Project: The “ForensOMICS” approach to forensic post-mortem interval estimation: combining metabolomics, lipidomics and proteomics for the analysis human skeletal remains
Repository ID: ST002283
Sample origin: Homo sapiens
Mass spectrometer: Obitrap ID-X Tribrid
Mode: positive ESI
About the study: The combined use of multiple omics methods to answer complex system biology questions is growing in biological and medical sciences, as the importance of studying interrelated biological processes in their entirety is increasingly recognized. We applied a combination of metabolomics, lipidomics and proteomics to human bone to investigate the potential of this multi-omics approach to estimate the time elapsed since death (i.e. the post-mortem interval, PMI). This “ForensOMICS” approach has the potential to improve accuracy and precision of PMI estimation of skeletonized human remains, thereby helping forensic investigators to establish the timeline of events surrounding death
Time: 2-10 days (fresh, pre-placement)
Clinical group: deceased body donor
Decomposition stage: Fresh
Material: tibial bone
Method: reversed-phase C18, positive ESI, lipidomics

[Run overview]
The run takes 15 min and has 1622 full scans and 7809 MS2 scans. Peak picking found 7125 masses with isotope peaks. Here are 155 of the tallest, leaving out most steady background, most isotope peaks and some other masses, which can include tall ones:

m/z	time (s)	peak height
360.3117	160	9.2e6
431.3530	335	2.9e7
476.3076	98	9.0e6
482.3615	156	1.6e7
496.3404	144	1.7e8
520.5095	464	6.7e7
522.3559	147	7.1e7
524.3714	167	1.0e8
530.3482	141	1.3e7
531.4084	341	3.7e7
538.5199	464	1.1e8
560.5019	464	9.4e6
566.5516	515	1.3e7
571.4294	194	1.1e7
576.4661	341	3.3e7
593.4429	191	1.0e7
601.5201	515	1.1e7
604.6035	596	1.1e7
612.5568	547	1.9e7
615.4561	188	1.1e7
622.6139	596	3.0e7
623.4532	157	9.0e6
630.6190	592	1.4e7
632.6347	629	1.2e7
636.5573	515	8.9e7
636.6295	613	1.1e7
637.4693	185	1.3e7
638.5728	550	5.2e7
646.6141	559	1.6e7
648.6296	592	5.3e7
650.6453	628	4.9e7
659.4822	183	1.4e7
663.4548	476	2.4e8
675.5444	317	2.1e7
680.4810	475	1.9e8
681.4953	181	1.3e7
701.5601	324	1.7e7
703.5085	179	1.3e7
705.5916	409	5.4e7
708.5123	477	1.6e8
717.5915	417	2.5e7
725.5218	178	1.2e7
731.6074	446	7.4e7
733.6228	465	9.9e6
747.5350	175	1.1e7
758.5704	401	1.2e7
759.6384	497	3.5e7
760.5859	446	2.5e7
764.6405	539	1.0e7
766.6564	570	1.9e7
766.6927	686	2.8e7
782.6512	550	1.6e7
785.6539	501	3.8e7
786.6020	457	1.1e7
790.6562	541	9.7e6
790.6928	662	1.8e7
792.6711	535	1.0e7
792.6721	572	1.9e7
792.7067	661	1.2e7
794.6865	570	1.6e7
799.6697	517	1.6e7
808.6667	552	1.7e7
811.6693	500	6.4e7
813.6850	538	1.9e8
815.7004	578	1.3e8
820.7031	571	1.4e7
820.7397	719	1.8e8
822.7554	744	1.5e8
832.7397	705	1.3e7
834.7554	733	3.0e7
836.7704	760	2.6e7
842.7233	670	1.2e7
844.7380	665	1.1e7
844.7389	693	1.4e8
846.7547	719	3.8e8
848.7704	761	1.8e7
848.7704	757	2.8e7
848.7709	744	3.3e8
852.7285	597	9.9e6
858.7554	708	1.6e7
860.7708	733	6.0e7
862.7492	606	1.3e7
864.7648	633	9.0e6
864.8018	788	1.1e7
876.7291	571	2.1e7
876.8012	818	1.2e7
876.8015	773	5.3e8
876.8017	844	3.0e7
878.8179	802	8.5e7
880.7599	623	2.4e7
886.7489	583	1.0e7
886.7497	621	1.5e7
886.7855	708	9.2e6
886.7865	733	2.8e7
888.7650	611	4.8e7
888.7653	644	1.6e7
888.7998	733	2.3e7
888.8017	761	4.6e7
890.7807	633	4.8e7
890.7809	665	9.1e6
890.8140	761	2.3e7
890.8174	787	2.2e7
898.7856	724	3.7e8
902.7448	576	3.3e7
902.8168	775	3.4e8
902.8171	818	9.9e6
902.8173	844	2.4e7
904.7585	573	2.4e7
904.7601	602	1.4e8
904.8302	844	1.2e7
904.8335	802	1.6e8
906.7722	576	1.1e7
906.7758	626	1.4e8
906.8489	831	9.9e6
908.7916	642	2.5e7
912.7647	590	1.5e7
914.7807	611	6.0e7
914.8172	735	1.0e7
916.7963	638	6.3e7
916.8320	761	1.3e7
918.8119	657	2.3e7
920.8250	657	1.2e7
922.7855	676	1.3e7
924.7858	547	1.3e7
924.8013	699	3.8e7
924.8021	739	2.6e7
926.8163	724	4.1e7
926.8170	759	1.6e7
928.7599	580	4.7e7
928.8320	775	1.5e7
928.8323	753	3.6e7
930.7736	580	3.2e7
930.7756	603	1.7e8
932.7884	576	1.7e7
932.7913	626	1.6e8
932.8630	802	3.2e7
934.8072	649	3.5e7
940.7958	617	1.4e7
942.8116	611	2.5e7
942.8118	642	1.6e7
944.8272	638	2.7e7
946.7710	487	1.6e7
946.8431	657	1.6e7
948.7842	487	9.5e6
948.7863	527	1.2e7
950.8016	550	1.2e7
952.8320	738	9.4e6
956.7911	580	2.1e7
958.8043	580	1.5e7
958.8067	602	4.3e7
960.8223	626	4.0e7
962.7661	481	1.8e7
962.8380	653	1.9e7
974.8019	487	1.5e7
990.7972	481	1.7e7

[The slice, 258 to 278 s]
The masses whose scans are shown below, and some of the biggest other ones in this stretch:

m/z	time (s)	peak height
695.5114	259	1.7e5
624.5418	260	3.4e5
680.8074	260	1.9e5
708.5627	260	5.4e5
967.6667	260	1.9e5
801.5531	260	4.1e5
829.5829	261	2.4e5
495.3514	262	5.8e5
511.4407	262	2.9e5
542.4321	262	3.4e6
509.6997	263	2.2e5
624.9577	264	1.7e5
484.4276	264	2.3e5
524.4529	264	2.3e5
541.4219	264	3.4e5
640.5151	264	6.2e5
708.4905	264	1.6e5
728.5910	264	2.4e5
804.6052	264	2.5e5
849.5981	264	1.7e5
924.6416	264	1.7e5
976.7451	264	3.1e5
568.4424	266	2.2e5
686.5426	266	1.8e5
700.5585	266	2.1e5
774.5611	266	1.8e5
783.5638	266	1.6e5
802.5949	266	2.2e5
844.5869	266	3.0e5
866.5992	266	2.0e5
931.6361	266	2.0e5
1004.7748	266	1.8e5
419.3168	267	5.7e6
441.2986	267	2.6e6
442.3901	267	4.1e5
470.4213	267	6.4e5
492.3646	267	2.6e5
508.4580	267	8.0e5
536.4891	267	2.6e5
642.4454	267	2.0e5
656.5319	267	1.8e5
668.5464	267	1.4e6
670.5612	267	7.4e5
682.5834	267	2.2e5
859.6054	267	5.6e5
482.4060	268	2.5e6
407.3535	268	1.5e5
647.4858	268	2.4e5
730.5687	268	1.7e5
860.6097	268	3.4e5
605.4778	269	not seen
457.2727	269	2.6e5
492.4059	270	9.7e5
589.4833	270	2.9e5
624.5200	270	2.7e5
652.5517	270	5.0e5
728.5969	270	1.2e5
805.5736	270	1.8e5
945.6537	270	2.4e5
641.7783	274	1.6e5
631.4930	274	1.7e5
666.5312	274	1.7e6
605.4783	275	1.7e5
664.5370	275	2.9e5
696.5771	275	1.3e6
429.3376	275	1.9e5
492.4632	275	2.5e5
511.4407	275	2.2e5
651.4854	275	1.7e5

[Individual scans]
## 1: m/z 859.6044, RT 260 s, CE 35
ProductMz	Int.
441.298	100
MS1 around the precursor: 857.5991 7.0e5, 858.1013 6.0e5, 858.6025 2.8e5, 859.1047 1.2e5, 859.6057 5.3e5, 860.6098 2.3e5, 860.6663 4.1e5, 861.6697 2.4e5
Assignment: Best ion formula, uncertain: C52H84NaO8+. (p = 0.86) Likely class: Benzene and substituted derivatives.

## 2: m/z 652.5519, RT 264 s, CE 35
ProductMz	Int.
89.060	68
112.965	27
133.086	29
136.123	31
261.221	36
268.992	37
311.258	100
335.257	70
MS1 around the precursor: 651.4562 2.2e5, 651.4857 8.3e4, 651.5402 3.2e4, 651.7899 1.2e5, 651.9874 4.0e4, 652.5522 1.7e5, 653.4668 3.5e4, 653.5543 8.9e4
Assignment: Best ion formula, uncertain: C39H74NO6+. (p = 0.66).
Structure candidates for C39H70O6 [M+NH4]+, most likely first: CCC(CCC(C)C1CCC2C3CC=C4CC(OCCOCCOCCOCCOCCO)CCC4(C)C3CCC12C)C(C)C (0.11) | none of these (0.89)
Peak formulas, by exact mass: 335.257 = C21H35O3+ | 311.258 = C19H35O3+ | 261.221 = C18H29O+

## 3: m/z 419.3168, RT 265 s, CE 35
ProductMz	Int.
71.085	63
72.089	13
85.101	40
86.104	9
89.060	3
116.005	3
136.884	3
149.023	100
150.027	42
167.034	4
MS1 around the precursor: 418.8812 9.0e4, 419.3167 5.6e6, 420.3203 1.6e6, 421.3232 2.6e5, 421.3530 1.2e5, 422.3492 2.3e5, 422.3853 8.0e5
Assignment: C26H43O4+; most likely C26H42O4 as [M+H]+. No structure assigned. (p = 0.96). Likely class: Benzene and substituted derivatives.
Peak formulas, by exact mass: 149.023 = C8H5O3+ | 85.101 = C6H13+ | 71.085 = C5H11+

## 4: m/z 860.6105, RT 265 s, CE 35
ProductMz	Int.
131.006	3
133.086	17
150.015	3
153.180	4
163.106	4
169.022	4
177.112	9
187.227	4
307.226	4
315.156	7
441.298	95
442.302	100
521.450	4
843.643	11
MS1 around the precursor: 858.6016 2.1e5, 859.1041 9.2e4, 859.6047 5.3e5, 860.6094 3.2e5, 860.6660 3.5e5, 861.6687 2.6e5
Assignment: Ion formula C52H84NaO8+; adduct and structure open. What was isolated is the M+1 isotope of that ion. (p = 0.95) The spectrum may be mixed.

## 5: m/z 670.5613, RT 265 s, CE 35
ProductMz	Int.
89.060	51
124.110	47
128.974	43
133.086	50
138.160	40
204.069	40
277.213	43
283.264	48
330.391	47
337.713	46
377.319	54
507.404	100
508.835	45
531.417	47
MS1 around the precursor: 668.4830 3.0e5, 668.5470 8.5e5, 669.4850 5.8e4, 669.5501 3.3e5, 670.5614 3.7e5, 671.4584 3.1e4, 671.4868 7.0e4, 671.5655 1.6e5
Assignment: Best ion formula, uncertain: C39H76NO7+. This scan alone may not settle the call. Some main peaks are unassigned, so the spectrum may be mixed.

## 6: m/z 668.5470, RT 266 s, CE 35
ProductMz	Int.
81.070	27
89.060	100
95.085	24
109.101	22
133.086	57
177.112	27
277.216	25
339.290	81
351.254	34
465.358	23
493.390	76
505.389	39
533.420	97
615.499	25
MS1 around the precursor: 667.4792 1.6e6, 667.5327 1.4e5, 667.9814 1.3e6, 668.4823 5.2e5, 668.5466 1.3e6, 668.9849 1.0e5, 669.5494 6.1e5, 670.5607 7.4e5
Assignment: C39H74NO7+; most likely C39H70O7 as [M+NH4]+. No structure assigned. This scan alone may not settle the call. (p = 0.80) The spectrum may be mixed.
Peak formulas, by exact mass: 615.499 = C39H67O5+ (loss of 2 H2O + NH3) | 493.390 = C30H53O5+ | 465.358 = C28H49O5+ | 351.254 = C21H35O4+ | 339.290 = C21H39O3+ | 277.216 = C18H29O2+ | 109.101 = C8H13+ | 95.085 = C7H11+ | 81.070 = C6H9+

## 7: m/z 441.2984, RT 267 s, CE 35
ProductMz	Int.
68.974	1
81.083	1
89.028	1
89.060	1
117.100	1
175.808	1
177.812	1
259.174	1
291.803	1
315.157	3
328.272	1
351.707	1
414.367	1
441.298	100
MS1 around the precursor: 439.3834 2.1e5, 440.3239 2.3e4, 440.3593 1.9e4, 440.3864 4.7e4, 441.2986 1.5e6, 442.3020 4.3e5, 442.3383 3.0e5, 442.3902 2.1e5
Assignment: Comes out with scan 3, and the two masses fit one molecule, C26H42O4, as [M+H]+ there and [M+Na]+ here. The ion is then C26H42NaO4+.

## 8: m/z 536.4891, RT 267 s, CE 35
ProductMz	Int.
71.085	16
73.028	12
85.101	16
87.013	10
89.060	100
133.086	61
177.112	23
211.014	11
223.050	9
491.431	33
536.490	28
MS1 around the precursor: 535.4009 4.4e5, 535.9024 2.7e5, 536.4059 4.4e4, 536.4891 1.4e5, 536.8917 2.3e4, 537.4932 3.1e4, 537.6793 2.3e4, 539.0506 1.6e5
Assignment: C30H66NO6+; most likely C30H62O6 as [M+NH4]+. No structure assigned. (p = 0.84) The spectrum may be mixed.
Structure candidates for C30H62O6 [M+NH4]+, most likely first: CCCCCCCCCCCCCCCCCCCCOCCOCCOCCOCCOCCO (in silico) (0.20) | none of these (0.80)
Peak formulas, by exact mass: 536.490 = C30H66NO6+ precursor | 491.431 = C28H59O6+ (loss of C2H7N) | 85.101 = C6H13+ | 73.028 = C3H5O2+ | 71.085 = C5H11+

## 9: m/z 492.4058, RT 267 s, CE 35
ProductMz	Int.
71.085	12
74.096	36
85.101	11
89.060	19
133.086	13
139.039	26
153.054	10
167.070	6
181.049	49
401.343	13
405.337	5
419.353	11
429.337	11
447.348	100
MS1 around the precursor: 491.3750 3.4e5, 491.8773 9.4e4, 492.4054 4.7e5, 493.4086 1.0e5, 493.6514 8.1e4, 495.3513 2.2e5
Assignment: Best ion formula, uncertain: C30H54NO4+. The call may need more than this one scan. (p = 0.63).
Peak formulas, by exact mass: 447.348 = C28H47O4+ (loss of C2H7N) | 429.337 = C28H45O3+ | 419.353 = C27H47O3+ (loss of C3H7NO) | 405.337 = C26H45O3+ (loss of C4H9NO) | 401.343 = C27H45O2+ (loss of C3H9NO2) | 181.049 = C9H9O4+ | 167.070 = C9H11O3+ | 153.054 = C8H9O3+ | 139.039 = C7H7O3+ | 85.101 = C6H13+ | 71.085 = C5H11+

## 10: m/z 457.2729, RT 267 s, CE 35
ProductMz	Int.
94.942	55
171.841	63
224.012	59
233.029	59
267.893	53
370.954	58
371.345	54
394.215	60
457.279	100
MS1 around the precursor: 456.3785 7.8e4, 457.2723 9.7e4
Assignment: Elutes with scan 3, and the two masses fit one molecule, C26H42O4, as [M+H]+ there and [M+K]+ here. That would make the ion C26H42KO4+.

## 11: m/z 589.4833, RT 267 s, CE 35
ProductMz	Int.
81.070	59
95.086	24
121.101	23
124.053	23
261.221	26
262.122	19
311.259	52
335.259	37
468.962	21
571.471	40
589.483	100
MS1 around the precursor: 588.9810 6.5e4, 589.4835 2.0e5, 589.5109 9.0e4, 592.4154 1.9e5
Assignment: Ion formula C37H65O5+; adduct and structure open. (p = 0.99). Likely class: Glycerolipids.
Peak formulas, by exact mass: 589.483 = C37H65O5+ precursor | 571.471 = C37H63O4+ (loss of H2O) | 335.259 = C21H35O3+ | 311.259 = C19H35O3+ | 261.221 = C18H29O+ | 121.101 = C9H13+ | 95.086 = C7H11+ | 81.070 = C6H9+

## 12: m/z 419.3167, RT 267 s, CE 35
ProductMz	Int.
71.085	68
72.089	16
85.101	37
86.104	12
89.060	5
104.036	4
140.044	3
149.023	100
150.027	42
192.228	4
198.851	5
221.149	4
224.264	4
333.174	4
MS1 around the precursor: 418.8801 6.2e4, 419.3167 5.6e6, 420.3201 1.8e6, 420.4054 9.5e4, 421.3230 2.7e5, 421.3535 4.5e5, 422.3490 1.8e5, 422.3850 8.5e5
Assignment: C26H43O4+; most likely C26H42O4 as [M+H]+. No structure assigned. (p = 0.80). Likely class: Benzene and substituted derivatives. This scan alone may not settle the call.
Structure candidates for C26H42O4 [M+H]+, most likely first: Diisononyl phthalate, CC(C)CCCCCCOC(=O)c1ccccc1C(=O)OCCCCCCC(C)C (0.29) | CC(C)CCCCCCCCCCCOC(=O)c1ccccc1C(=O)OCC(C)C (0.06) | Dinonyl phthalate, CCCCCCCCCOC(=O)c1ccccc1C(=O)OCCCCCCCCC (0.06) | Octyl decyl phthalate, CCCCCCCCCCOC(=O)c1ccccc1C(=O)OCCCCCCCC (0.06) | bis(4,5-dimethylheptyl) benzene-1,2-dicarboxylate, CCC(C)C(C)CCCOC(=O)c1ccccc1C(=O)OCCCC(C)C(C)CC (0.03) | none of these (0.50)
Peak formulas, by exact mass: 149.023 = C8H5O3+ | 85.101 = C6H13+ | 71.085 = C5H11+

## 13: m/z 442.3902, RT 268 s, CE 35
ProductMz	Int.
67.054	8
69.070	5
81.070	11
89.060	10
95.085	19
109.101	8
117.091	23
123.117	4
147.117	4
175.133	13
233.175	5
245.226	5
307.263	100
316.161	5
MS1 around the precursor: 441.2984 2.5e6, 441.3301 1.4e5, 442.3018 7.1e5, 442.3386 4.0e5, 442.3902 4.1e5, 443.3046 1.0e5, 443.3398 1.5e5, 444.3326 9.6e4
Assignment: By mass alone: 117.091 C6H13O2+, 109.101 C8H13+, 95.085 C7H11+, 89.060 C4H9O2+, 81.070 C6H9+, 67.054 C5H7+. Formula candidates: C26H52NO4+, score 0.21. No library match. The spectrum may be mixed.

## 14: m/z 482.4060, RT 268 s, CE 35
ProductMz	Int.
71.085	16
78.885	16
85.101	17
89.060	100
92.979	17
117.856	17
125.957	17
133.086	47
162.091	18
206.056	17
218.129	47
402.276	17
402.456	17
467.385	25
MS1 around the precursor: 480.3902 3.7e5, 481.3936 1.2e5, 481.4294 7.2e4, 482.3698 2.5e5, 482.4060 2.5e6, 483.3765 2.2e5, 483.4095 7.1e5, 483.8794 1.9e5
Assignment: By mass alone: 133.086 C6H13O3+, 89.060 C4H9O2+, 85.101 C6H13+, 71.085 C5H11+. Commonly read as 133.086 (polyethylene glycol unit), 89.060 (polyethylene glycol unit), though other structures fit. No formula scored well. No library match.

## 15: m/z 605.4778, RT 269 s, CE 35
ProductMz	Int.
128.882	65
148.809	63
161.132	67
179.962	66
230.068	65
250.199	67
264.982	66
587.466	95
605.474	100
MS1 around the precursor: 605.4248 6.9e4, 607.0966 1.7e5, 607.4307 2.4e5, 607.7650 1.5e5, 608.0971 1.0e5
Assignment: Best ion formula, uncertain: C37H65O6+.

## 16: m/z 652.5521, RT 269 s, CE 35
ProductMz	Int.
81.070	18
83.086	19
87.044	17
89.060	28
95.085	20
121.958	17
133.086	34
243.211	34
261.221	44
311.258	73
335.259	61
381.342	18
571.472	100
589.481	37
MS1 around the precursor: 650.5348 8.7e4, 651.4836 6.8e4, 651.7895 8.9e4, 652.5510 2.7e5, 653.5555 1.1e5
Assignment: Best ion formula, uncertain: C39H74NO6+.
Peak formulas, by exact mass: 589.481 = C37H65O5+ | 571.472 = C37H63O4+ | 335.259 = C21H35O3+ | 311.258 = C19H35O3+ | 261.221 = C18H29O+ | 243.211 = C18H27+ | 95.085 = C7H11+ | 87.044 = C4H7O2+ | 83.086 = C6H11+ | 81.070 = C6H9+

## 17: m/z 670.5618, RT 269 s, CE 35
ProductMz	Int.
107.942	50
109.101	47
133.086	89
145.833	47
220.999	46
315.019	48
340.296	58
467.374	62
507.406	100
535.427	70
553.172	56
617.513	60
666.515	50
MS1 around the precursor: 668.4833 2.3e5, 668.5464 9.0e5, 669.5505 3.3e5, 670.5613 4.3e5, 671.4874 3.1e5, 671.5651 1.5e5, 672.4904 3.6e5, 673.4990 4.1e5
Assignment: Best ion formula, uncertain: C39H76NO7+. This scan alone may not settle the call.

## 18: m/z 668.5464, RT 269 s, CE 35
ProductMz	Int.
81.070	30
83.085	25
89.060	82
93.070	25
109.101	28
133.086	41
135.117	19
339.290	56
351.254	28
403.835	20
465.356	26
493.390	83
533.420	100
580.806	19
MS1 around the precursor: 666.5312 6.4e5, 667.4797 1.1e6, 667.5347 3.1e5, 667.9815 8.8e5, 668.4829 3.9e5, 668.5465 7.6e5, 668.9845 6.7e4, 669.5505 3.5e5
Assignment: Ion formula C39H74NO7+; adduct and structure open. This scan alone may not settle the call. (p = 0.91) The spectrum may be mixed.
Peak formulas, by exact mass: 493.390 = C30H53O5+ | 465.356 = C28H49O5+ | 351.254 = C24H33NO+• | 339.290 = C21H39O3+ | 135.117 = C10H15+ | 109.101 = C8H13+ | 93.070 = C7H9+ | 83.085 = C6H11+ | 81.070 = C6H9+

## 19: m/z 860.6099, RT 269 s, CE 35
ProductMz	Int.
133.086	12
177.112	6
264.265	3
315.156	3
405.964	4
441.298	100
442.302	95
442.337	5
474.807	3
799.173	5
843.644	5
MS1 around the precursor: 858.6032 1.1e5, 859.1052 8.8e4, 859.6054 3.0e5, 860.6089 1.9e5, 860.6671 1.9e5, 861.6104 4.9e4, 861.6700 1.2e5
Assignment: Ion formula C52H84NaO8+; adduct and structure open. What was isolated is the M+1 isotope of that ion. (p = 0.95) The spectrum may be mixed.

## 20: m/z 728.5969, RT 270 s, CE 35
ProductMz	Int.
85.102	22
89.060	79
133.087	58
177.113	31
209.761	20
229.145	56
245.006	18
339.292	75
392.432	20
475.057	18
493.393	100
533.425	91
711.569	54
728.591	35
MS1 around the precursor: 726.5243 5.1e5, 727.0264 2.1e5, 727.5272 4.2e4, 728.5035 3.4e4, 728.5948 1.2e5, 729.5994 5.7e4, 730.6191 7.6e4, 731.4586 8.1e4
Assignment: Losses from the precursor: NH3 to 711.569. By mass alone: 85.102 C6H13+. No formula scored well. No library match.

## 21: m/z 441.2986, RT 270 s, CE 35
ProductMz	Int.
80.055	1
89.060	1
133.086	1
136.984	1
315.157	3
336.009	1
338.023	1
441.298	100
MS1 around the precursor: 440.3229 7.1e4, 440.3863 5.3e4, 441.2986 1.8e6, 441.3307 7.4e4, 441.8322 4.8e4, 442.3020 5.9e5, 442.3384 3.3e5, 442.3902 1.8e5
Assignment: Elutes with scan 3, and the two masses fit one molecule, C26H42O4, as [M+H]+ there and [M+Na]+ here. The ion is then C26H42NaO4+.
Peak formulas, by exact mass: 441.298 = C26H42NaO4+ precursor | 315.157 = C17H24NaO4+ | 136.984 = C4H2NaO4+

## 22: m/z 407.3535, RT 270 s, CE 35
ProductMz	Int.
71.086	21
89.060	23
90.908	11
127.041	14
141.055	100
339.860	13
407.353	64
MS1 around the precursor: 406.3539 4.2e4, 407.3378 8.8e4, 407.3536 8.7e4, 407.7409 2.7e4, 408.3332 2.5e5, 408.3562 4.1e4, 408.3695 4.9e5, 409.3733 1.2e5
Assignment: By mass alone: 141.055 C7H9O3+, 89.060 C4H9O2+, 71.086 C5H11+. Commonly read as 89.060 (polyethylene glycol unit), though other structures fit. No formula scored well. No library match. The spectrum may be mixed.

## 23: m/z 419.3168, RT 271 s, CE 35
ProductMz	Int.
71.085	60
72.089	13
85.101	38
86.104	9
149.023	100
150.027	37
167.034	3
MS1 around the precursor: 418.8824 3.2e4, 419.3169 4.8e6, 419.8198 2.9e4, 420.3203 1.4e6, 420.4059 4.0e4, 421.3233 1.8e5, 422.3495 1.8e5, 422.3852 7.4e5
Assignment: C26H43O4+; most likely C26H42O4 as [M+H]+. No structure assigned. (p = 0.97). Likely class: Benzene and substituted derivatives.
Peak formulas, by exact mass: 149.023 = C8H5O3+ | 85.101 = C6H13+ | 71.085 = C5H11+

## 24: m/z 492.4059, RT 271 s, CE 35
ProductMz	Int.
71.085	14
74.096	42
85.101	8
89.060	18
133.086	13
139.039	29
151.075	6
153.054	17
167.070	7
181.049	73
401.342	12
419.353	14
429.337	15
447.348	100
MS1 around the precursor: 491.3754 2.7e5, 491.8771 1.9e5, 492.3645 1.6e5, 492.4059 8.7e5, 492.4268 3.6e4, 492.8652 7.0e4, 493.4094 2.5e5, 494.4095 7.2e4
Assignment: Losses from the precursor: C2H7N to 447.348, C3H9NO2 to 401.342. By mass alone: 153.054 C8H9O3+, 151.075 C9H11O2+, 139.039 C7H7O3+, 133.086 C6H13O3+, 89.060 C4H9O2+, 85.101 C6H13+, 74.096 C4H12N+, 71.085 C5H11+. Commonly read as 89.060 (polyethylene glycol unit), though other structures fit. No formula scored well. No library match.

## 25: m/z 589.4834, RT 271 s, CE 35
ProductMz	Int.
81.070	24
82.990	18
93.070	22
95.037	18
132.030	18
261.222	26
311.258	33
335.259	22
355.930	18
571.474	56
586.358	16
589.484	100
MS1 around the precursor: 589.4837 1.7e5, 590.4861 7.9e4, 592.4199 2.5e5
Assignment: Best ion formula, uncertain: C37H65O5+.
Peak formulas, by exact mass: 589.484 = C37H65O5+ precursor | 571.474 = C37H63O4+ (loss of H2O) | 335.259 = C21H35O3+ | 311.258 = C19H35O3+ | 261.222 = C18H29O+ | 93.070 = C7H9+ | 81.070 = C6H9+

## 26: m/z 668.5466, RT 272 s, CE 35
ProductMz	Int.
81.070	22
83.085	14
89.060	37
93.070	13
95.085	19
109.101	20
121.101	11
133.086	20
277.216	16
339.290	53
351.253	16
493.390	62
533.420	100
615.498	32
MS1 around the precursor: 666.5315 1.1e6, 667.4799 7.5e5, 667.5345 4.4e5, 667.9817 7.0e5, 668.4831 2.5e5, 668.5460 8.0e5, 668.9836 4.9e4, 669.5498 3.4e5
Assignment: Best ion formula, uncertain: C39H74NO7+. This scan alone may not settle the call. (p = 0.75) The spectrum may be mixed.
Peak formulas, by exact mass: 615.498 = C39H67O5+ (loss of 2 H2O + NH3) | 493.390 = C30H53O5+ | 351.253 = C21H35O4+ | 339.290 = C21H39O3+ | 277.216 = C18H29O2+ | 121.101 = C9H13+ | 109.101 = C8H13+ | 95.085 = C7H11+ | 93.070 = C7H9+ | 83.085 = C6H11+ | 81.070 = C6H9+

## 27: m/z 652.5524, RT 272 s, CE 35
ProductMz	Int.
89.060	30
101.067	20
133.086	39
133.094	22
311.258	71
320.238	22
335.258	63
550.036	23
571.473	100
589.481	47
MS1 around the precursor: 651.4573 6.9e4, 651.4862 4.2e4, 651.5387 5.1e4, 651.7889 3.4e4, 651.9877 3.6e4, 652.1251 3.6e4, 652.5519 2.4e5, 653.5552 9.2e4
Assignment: Ion formula C39H74NO6+; adduct and structure open. (p = 0.96). Likely class: Glycerolipids.
Peak formulas, by exact mass: 589.481 = C37H65O5+ | 571.473 = C37H63O4+ | 335.258 = C21H35O3+ | 320.238 = C23H30N+ | 311.258 = C19H35O3+

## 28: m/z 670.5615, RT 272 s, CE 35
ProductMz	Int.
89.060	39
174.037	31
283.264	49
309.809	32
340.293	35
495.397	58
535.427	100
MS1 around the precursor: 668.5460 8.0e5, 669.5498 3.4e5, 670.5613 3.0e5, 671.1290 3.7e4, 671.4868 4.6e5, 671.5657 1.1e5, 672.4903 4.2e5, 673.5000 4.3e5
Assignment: Best ion formula, uncertain: C39H76NO7+. This scan alone may not settle the call.

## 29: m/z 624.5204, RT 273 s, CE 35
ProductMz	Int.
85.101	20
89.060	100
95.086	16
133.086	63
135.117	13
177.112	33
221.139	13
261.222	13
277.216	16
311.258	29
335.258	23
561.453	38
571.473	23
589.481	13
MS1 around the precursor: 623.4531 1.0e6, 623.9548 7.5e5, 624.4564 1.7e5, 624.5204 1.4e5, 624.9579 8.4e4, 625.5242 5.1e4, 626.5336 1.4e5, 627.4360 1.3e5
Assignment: Best ion formula, uncertain: C37H70NO6+. The spectrum may be mixed.
Peak formulas, by exact mass: 589.481 = C37H65O5+ (loss of H2O + NH3) | 571.473 = C37H63O4+ (loss of 2 H2O + NH3) | 561.453 = C35H61O5+ | 335.258 = C21H35O3+ | 311.258 = C19H35O3+ | 277.216 = C18H29O2+ | 261.222 = C18H29O+ | 135.117 = C10H15+ | 95.086 = C7H11+ | 85.101 = C6H13+

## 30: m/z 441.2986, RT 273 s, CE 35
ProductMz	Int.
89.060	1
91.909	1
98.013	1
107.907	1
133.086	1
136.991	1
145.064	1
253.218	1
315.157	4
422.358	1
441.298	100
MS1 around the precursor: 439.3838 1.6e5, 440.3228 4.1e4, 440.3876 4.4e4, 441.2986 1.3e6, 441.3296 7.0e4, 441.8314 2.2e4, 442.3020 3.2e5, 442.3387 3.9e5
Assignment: Comes out with scan 3, and the two masses fit one molecule, C26H42O4, as [M+H]+ there and [M+Na]+ here. So this ion is probably C26H42NaO4+.
Peak formulas, by exact mass: 441.298 = C26H42NaO4+ precursor | 315.157 = C17H24NaO4+ | 145.064 = C10H9O+

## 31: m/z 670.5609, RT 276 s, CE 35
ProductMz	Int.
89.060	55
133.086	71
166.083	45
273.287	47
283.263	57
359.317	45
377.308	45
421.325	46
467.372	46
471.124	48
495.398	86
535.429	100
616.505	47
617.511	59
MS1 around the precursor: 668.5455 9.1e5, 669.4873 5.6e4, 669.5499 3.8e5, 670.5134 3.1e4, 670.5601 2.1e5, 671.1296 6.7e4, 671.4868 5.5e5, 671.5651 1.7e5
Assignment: Best ion formula, uncertain: C39H76NO7+. This scan alone may not settle the call.

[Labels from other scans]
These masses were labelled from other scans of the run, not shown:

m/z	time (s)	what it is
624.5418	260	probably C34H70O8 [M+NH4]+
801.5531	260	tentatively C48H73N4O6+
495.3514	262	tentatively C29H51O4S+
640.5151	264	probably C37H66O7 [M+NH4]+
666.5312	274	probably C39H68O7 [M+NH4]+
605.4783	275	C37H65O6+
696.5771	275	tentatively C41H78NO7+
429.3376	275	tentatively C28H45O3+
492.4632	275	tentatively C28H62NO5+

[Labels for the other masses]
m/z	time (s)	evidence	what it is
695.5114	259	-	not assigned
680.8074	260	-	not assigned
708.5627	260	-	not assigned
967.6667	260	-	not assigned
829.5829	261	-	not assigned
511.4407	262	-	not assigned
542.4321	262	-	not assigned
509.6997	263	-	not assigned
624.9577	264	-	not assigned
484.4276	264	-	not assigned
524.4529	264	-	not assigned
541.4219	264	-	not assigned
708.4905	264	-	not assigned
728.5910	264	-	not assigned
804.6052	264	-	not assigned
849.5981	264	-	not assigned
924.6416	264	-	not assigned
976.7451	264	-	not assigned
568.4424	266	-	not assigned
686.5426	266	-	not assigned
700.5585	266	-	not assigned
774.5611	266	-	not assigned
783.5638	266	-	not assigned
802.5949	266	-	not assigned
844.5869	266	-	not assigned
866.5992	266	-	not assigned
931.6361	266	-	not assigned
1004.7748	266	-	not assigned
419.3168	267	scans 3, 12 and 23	probably C26H42O4 [M+H]+
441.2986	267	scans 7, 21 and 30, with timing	probably [M+Na]+ of the molecule that gives 419.3168 (C26H42O4)
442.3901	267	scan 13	not assigned
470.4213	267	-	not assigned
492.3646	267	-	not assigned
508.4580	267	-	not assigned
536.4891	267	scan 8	probably C30H62O6 [M+NH4]+ (the spectrum may be mixed)
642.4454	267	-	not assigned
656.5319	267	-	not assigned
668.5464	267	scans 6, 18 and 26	probably C39H70O7 [M+NH4]+ (the spectrum may be mixed)
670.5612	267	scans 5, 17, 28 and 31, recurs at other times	tentatively C39H76NO7+ (the spectrum may be mixed) (perhaps background, or a peak's tail)
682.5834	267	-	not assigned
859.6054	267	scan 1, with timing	probably [2M+Na]+ of the molecule that gives 419.3168 (C26H42O4)
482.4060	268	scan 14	not assigned
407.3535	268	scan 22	not assigned
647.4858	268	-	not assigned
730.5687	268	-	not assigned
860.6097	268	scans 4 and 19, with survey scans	probably an isotope peak of 859.6054
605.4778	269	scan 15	tentatively C37H65O6+ (not in the survey scan, so doubtful)
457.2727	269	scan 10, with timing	probably [M+K]+ of the molecule that gives 419.3168 (C26H42O4)
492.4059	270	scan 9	tentatively C30H54NO4+
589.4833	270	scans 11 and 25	C37H65O5+
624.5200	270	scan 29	tentatively C37H70NO6+ (the spectrum may be mixed)
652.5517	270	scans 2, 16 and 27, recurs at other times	tentatively C39H74NO6+ (perhaps background, or a peak's tail)
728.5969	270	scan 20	not assigned
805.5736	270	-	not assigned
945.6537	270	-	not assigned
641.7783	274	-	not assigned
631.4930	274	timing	probably [M+H-H2O]+ of the molecule that gives 666.5312 (C39H68O7)
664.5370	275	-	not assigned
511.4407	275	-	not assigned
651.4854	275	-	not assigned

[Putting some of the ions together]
- At 267 s, 4 masses probably come from one molecule, C26H42O4: 419.3168 [M+H]+, 441.2986 [M+Na]+, 457.2727 [M+K]+ and 859.6054 [2M+Na]+.
- At 274 s, 2 masses probably come from one molecule, C39H68O7: 666.5312 [M+NH4]+ and 631.4930 [M+H-H2O]+.